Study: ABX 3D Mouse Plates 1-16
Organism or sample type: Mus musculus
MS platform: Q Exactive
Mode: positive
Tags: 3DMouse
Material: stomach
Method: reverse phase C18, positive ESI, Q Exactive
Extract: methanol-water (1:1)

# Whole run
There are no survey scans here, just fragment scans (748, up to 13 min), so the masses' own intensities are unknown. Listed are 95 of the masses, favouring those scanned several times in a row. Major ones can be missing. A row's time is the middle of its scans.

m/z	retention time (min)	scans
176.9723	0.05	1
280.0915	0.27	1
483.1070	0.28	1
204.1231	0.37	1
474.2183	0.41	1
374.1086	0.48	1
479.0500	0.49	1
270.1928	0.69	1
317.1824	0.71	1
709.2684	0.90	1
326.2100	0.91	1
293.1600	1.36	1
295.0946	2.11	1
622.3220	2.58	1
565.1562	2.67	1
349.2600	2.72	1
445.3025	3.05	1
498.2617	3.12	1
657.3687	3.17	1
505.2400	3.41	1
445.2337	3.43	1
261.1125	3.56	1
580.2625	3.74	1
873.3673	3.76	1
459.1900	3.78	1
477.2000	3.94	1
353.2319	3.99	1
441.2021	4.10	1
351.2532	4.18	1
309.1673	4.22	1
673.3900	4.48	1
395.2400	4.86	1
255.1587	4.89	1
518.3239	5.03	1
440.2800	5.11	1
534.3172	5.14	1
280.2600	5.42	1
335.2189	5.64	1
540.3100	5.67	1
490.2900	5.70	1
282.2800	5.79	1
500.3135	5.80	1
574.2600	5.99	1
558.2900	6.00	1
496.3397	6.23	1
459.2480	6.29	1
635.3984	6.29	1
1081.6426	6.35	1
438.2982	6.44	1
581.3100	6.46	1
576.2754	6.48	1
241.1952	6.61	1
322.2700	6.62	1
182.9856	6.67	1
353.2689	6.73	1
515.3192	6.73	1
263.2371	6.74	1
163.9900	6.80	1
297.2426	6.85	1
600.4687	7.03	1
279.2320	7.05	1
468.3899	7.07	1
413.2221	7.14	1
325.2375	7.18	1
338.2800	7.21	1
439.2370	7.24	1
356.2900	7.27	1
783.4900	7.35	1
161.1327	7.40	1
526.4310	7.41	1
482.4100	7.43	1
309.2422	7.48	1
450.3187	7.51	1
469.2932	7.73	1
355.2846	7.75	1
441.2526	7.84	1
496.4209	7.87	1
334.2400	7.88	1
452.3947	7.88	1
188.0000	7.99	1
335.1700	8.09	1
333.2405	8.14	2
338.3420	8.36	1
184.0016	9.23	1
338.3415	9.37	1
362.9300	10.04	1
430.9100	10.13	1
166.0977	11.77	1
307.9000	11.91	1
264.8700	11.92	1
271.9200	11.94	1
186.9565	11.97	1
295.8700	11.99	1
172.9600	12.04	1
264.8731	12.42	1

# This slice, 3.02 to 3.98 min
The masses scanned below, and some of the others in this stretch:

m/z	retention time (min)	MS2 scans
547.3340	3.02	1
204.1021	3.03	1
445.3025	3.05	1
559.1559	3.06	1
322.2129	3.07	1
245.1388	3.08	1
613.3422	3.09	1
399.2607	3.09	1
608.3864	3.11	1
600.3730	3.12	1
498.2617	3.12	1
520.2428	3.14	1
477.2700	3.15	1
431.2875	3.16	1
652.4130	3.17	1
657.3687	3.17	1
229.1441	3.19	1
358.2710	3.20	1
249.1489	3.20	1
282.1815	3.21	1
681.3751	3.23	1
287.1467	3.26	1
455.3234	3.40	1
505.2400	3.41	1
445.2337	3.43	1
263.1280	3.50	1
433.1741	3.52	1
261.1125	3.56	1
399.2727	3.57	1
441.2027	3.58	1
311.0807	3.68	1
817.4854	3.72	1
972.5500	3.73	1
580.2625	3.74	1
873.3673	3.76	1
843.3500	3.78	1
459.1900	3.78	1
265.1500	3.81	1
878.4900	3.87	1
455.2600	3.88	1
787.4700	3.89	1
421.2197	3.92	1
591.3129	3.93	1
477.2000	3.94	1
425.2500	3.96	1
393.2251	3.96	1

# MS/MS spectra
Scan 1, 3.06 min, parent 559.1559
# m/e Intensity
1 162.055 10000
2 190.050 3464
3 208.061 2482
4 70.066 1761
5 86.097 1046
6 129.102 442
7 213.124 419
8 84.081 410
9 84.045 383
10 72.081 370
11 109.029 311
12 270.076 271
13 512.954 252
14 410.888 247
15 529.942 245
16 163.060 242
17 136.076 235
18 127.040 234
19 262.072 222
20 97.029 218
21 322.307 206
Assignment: Low-mass fragments fit 86.097 C5H12N+, 70.066 C4H8N+. Formula candidates: C26H27N2O12+, score 0.14.

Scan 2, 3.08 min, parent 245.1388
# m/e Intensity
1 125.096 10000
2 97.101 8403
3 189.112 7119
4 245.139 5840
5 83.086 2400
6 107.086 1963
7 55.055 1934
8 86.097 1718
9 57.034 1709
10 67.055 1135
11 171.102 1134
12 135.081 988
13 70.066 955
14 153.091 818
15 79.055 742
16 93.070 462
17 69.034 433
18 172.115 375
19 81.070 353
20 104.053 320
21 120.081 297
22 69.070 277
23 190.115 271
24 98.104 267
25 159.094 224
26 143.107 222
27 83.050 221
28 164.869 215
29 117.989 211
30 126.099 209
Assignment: Losses from the precursor: C6H10O5 to 83.086. Low-mass fragments fit 107.086 C8H11+, 97.101 C7H13+, 86.097 C5H12N+, 83.086 C6H11+, 79.055 C6H7+, 70.066 C4H8N+, 67.055 C5H7+, 57.034 C3H5O+, 55.055 C4H7+.

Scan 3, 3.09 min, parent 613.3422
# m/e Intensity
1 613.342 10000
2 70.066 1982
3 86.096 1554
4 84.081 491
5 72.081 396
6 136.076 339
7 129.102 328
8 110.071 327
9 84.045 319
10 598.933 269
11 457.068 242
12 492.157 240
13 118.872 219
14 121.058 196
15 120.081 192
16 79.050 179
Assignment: Low-mass fragments fit 136.076 C8H10NO+, 120.081 C8H10N+, 86.096 C5H12N+, 84.081 C5H10N+, 84.045 C4H6NO+, 72.081 C4H10N+, 70.066 C4H8N+.

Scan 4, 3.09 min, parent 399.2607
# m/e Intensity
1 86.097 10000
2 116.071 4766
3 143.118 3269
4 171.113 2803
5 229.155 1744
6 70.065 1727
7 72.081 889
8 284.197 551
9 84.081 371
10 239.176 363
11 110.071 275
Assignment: [M+H]+ of C19H34N4O5; a weak lead is Ile-Gly-Leu-Pro, CCC(C)C(N)C(=O)NCC(=O)NC(CC(C)C)C(=O)N1CCCC1C(=O)O or something close to it.
Peaks: 284.197: C14H26N3O3+; 229.155: C11H21N2O3+; 171.113: C8H15N2O2+; 143.118: C7H15N2O+; 116.071: C5H10NO2+; 86.097: C5H12N+; 72.081: C4H10N+; 70.065: C4H8N+

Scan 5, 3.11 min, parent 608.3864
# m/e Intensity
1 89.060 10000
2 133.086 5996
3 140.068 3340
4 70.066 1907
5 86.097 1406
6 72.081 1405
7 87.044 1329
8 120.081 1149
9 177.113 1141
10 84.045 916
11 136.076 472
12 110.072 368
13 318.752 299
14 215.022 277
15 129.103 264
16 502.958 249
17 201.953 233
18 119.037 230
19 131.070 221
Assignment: Likely HO-PEG13-OH, OCCOCCOCCOCCOCCOCCOCCOCCOCCOCCOCCOCCOCCO (C26H54O14, [M+NH4]+). Class: Organooxygen compounds.
Structure candidates for C26H54O14 [M+NH4]+, most likely first: HO-PEG13-OH, OCCOCCOCCOCCOCCOCCOCCOCCOCCOCCOCCOCCOCCO: 0.83; other: 0.17
Peaks: 177.113: C8H17O4+; 133.086: C6H13O3+; 89.060: C4H9O2+; 87.044: C4H7O2+

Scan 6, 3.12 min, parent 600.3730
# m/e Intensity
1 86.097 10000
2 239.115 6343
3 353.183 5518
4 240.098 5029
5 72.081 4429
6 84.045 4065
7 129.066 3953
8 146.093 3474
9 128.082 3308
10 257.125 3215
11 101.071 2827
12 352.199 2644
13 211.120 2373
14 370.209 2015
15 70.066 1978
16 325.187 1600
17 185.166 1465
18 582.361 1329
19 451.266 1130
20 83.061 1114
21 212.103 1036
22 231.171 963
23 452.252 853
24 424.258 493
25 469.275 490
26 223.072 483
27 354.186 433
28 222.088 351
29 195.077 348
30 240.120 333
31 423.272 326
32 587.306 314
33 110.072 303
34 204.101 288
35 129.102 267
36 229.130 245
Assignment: Likely formula C27H49N7O8 ([M+H]+, ion C27H50N7O8+). Class: Carboxylic acids and derivatives.
Peaks: 582.361: C27H48N7O7+ (H2O lost); 469.275: C21H37N6O6+; 452.252: C21H34N5O6+; 451.266: C21H35N6O5+; 370.209: C16H28N5O5+; 353.183: C16H25N4O5+; 240.098: C10H14N3O4+; 239.115: C10H15N4O3+; 231.171: C11H23N2O3+; 223.072: C10H11N2O4+; 212.103: C9H14N3O3+; 211.120: C9H15N4O2+; 185.166: C10H21N2O+; 146.093: C5H12N3O2+; 129.066: C5H9N2O2+; 128.082: C5H10N3O+; 101.071: C4H9N2O+; 86.097: C5H12N+; 84.045: C4H6NO+; 83.061: C4H7N2+; 72.081: C4H10N+; 70.066: C4H8N+

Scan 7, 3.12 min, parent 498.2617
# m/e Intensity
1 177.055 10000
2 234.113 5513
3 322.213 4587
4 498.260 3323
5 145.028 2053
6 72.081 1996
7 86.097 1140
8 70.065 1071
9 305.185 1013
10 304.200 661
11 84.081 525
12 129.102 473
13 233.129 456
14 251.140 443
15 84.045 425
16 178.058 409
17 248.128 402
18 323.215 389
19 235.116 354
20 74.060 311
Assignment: Likely formula C27H35N3O6 ([M+H]+, ion C27H36N3O6+). Class: Cinnamic acids and derivatives.
Structure candidates for C27H35N3O6 [M+H]+, most likely first: COc1cc(C=CC(=O)NCCCN(CCCCN)C(=O)C=Cc2ccc(O)c(OC)c2)ccc1O: 0.29; Di-feruloyl-spermidine, COc1cc(C=CC(=O)NCCCCNCCCNC(=O)C=Cc2ccc(O)c(OC)c2)ccc1O: 0.17; COc1cc(C=CC(=O)NCCCCN(CCCN)C(=O)C=Cc2ccc(O)c(OC)c2)ccc1O: 0.05; other: 0.49
Peaks: 498.260: C27H36N3O6+ precursor; 322.213: C17H28N3O3+; 305.185: C17H25N2O3+; 251.140: C13H19N2O3+; 248.128: C14H18NO3+; 234.113: C13H16NO3+; 233.129: C13H17N2O2+; 177.055: C10H9O3+; 145.028: C9H5O2+; 129.102: C6H13N2O+; 86.097: C5H12N+; 84.081: C5H10N+; 84.045: C4H6NO+; 72.081: C4H10N+; 70.065: C4H8N+

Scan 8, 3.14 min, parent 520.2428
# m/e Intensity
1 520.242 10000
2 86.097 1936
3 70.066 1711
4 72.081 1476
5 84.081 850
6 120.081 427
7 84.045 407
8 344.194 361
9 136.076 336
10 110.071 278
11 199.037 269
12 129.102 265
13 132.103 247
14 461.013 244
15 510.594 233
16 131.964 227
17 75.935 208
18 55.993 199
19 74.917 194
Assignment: Elutes with scan 7, and together they fit one molecule, C27H35N3O6, as [M+H]+ there and [M+Na]+ here. So this ion is probably C27H35N3NaO6+.
Structure candidates for C27H35N3O6 [M+Na]+, most likely first: COc1cc(C=CC(=O)NCCCN(CCCCN)C(=O)C=Cc2ccc(O)c(OC)c2)ccc1O: 0.07; COc1cc(C=CC(=O)NCCCCN(CCCN)C(=O)C=Cc2ccc(O)c(OC)c2)ccc1O: 0.04; Di-feruloyl-spermidine, COc1cc(C=CC(=O)NCCCCNCCCNC(=O)C=Cc2ccc(O)c(OC)c2)ccc1O: 0.04; other: 0.85
Peaks: 520.242: C27H35N3NaO6+ precursor; 344.194: C17H27N3NaO3+; 199.037: C10H8NaO3+; 136.076: C8H10NO+; 132.103: C6H14NO2+; 129.102: C6H13N2O+; 120.081: C8H10N+; 110.071: C5H8N3+; 86.097: C5H12N+; 84.081: C5H10N+; 84.045: C4H6NO+; 72.081: C4H10N+; 70.066: C4H8N+

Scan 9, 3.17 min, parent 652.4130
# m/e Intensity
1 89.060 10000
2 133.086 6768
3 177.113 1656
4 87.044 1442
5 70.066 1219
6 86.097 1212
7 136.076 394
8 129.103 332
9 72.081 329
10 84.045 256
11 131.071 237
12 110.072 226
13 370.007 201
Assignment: Likely HO-PEG14-OH, OCCOCCOCCOCCOCCOCCOCCOCCOCCOCCOCCOCCOCCOCCO (C28H58O15, [M+NH4]+). Class: Organooxygen compounds.
Structure candidates for C28H58O15 [M+NH4]+, most likely first: HO-PEG14-OH, OCCOCCOCCOCCOCCOCCOCCOCCOCCOCCOCCOCCOCCOCCO: 0.84; other: 0.16
Peaks: 177.113: C8H17O4+; 133.086: C6H13O3+; 89.060: C4H9O2+; 87.044: C4H7O2+

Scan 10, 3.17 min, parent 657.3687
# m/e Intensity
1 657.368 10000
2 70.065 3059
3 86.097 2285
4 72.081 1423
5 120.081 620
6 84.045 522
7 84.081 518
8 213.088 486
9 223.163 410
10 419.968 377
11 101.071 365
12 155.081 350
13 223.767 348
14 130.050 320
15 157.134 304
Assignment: Elutes with scan 9, and the two masses fit one molecule, C28H58O15, as [M+NH4]+ there and [M+Na]+ here. Without that clue: Low-mass fragments fit 130.050 C5H8NO3+, 120.081 C8H10N+, 101.071 C4H9N2O+, 86.097 C5H12N+, 84.081 C5H10N+, 84.045 C4H6NO+, 72.081 C4H10N+, 70.065 C4H8N+.

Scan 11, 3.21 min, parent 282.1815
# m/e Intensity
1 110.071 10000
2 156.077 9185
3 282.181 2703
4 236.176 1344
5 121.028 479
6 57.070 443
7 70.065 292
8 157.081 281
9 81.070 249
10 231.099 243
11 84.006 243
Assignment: [M+H]+ of C14H23N3O3; probably 3-(1H-imidazol-5-yl)-2-(octanoylamino)propanoic acid, CCCCCCCC(=O)NC(Cc1cnc[nH]1)C(=O)O or a near isomer. Class: Carboxylic acids and derivatives.
Structure candidates for C14H23N3O3 [M+H]+, most likely first: 3-(1H-imidazol-5-yl)-2-(octanoylamino)propanoic acid, CCCCCCCC(=O)NC(Cc1cnc[nH]1)C(=O)O: 0.18; other: 0.82
Peaks: 282.181: C14H24N3O3+ precursor; 236.176: C13H22N3O+ (CH2O2 lost); 156.077: C6H10N3O2+; 121.028: C7H5O2+; 110.071: C5H8N3+; 57.070: C4H9+

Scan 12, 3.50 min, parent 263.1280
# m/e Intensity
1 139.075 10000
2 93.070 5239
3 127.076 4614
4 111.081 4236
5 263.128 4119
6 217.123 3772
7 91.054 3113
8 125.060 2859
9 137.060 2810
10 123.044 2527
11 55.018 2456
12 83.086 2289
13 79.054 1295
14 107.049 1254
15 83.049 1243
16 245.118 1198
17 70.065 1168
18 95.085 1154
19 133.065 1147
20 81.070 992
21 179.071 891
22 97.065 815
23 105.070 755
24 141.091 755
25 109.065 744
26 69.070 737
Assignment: Formula only (level 4): ion C15H19O4+; adduct uncertain.
Peaks: 263.128: C15H19O4+ precursor; 245.118: C15H17O3+ (H2O lost); 217.123: C14H17O2+ (CH2O2 lost); 179.071: C10H11O3+ (C5H8O lost); 141.091: C8H13O2+; 139.075: C8H11O2+; 137.060: C8H9O2+; 133.065: C9H9O+; 127.076: C7H11O2+; 125.060: C7H9O2+; 123.044: C7H7O2+; 111.081: C7H11O+; 109.065: C7H9O+; 107.049: C7H7O+; 105.070: C8H9+; 97.065: C6H9O+; 95.085: C7H11+; 93.070: C7H9+; 91.054: C7H7+; 83.086: C6H11+; 83.049: C5H7O+; 81.070: C6H9+; 79.054: C6H7+; 69.070: C5H9+; 55.018: C3H3O+

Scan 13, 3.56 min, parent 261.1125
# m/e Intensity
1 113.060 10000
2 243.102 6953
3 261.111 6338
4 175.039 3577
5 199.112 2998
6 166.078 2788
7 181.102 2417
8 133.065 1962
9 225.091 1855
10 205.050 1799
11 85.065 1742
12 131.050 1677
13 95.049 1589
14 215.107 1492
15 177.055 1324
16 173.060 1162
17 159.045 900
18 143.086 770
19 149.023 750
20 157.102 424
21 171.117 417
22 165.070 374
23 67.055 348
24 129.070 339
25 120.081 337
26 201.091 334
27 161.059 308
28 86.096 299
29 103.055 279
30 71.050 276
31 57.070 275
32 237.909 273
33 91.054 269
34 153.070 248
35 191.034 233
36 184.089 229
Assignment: The ion is C15H17O4+.
Peaks: 261.111: C15H17O4+ precursor; 243.102: C15H15O3+ (H2O lost); 225.091: C15H13O2+ (2 H2O lost); 215.107: C14H15O2+ (CH2O2 lost); 205.050: C11H9O4+ (C4H8 lost); 199.112: C14H15O+ (CH2O3 lost); 181.102: C14H13+ (CH4O4 lost); 177.055: C10H9O3+ (C5H8O lost); 175.039: C10H7O3+ (C5H10O lost); 173.060: C11H9O2+ (C4H8O2 lost); 171.117: C13H15+ (C2H2O4 lost); 166.078: C13H10+•; 159.045: C10H7O2+; 157.102: C12H13+; 149.023: C8H5O3+; 143.086: C11H11+; 133.065: C9H9O+; 131.050: C9H7O+; 113.060: C6H9O2+; 95.049: C6H7O+; 85.065: C5H9O+

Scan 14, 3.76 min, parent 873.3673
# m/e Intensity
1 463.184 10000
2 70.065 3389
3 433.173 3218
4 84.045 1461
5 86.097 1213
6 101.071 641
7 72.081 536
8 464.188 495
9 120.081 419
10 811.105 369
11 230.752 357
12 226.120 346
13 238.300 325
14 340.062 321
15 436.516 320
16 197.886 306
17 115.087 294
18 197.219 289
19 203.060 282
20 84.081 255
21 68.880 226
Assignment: Low-mass fragments fit 101.071 C4H9N2O+, 86.097 C5H12N+, 84.045 C4H6NO+, 72.081 C4H10N+, 70.065 C4H8N+.

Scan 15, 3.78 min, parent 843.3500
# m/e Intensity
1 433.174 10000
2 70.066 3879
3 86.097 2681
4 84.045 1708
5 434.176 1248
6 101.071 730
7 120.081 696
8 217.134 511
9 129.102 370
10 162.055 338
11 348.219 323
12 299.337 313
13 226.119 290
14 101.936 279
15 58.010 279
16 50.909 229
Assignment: Low-mass fragments fit 120.081 C8H10N+, 101.071 C4H9N2O+, 86.097 C5H12N+, 84.045 C4H6NO+, 70.066 C4H8N+.

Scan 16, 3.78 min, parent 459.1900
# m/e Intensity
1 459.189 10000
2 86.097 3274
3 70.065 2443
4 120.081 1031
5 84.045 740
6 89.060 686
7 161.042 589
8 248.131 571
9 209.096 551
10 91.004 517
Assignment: Low-mass fragments fit 120.081 C8H10N+, 89.060 C4H9O2+, 86.097 C5H12N+, 84.045 C4H6NO+, 70.065 C4H8N+.

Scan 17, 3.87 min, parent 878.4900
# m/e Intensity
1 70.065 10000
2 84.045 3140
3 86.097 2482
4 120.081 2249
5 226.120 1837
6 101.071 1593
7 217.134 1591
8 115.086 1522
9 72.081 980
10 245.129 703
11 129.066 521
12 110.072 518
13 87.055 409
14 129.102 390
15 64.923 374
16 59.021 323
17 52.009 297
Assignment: Low-mass fragments fit 120.081 C8H10N+, 115.086 C5H11N2O+, 101.071 C4H9N2O+, 86.097 C5H12N+, 84.045 C4H6NO+, 72.081 C4H10N+, 70.065 C4H8N+.

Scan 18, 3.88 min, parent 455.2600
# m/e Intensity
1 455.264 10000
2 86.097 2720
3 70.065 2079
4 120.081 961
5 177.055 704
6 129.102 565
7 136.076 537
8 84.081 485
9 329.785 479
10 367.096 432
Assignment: Low-mass fragments fit 136.076 C8H10NO+, 120.081 C8H10N+, 86.097 C5H12N+, 84.081 C5H10N+, 70.065 C4H8N+. Formula candidates: C19H39N2O10+, score 0.21.

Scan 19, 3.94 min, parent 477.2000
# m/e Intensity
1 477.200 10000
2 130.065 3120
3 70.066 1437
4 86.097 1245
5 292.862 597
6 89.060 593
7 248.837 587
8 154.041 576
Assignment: Likely formula C25H30N2O6 ([M+Na]+, ion C25H30N2NaO6+). Class: Cinnamic acids and derivatives. This ion alone may not settle the call.
Peaks: 477.200: C25H30N2NaO6+ precursor; 154.041: C11H6O+•; 130.065: C9H8N+; 86.097: C5H12N+; 70.066: C4H8N+

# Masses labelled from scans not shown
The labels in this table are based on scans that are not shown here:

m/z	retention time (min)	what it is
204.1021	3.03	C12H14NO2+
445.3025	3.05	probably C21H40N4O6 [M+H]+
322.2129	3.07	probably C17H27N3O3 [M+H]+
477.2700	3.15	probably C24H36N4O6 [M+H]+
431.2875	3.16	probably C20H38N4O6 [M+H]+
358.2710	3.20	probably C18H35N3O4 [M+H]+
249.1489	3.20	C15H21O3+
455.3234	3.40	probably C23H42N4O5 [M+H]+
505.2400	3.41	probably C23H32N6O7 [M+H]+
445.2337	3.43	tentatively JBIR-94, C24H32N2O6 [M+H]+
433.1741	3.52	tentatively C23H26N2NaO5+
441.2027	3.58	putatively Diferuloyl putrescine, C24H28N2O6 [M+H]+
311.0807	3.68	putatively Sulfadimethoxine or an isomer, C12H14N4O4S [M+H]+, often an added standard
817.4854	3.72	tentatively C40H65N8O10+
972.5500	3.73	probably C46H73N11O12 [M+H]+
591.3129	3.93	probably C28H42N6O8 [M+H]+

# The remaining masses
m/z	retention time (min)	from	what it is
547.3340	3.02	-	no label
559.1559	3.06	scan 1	no label
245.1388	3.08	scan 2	no label
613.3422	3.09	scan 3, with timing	probably [M+Na]+ of the molecule that gives 608.3864 (likely HO-PEG13-OH), usually a lab contaminant
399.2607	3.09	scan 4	tentatively Ile-Gly-Leu-Pro or an isomer, C19H34N4O5 [M+H]+
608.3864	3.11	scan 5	likely HO-PEG13-OH, C26H54O14 [M+NH4]+, usually a lab contaminant
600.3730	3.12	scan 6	probably C27H49N7O8 [M+H]+
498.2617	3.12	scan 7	probably C27H35N3O6 [M+H]+
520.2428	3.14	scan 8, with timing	probably [M+Na]+ of the molecule that gives 498.2617 (C27H35N3O6)
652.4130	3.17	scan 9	likely HO-PEG14-OH, C28H58O15 [M+NH4]+, usually a lab contaminant
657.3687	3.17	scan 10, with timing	probably [M+Na]+ of the molecule that gives 652.4130 (likely HO-PEG14-OH), usually a lab contaminant
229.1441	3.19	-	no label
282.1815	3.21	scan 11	likely 3-(1H-imidazol-5-yl)-2-(octanoylamino)propanoic acid or an isomer, C14H23N3O3 [M+H]+
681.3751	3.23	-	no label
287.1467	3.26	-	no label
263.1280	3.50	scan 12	C15H19O4+
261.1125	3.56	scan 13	C15H17O4+
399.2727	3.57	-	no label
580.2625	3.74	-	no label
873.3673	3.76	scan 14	no label
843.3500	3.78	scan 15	no label
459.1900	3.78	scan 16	no label
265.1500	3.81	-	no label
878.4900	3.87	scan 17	no label
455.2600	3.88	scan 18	no label
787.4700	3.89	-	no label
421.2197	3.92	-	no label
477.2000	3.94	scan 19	probably C25H30N2O6 [M+Na]+
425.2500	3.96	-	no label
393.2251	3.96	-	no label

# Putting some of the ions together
- At 3.11 min, 2 masses probably come from one molecule, likely HO-PEG13-OH (C26H54O14), usually a lab contaminant: 608.3864 [M+NH4]+ and 613.3422 [M+Na]+.
- At 3.12 min, 2 masses probably come from one molecule, C27H35N3O6: 498.2617 [M+H]+ and 520.2428 [M+Na]+.
- At 3.17 min, 2 masses probably come from one molecule, likely HO-PEG14-OH (C28H58O15), usually a lab contaminant: 652.4130 [M+NH4]+ and 657.3687 [M+Na]+.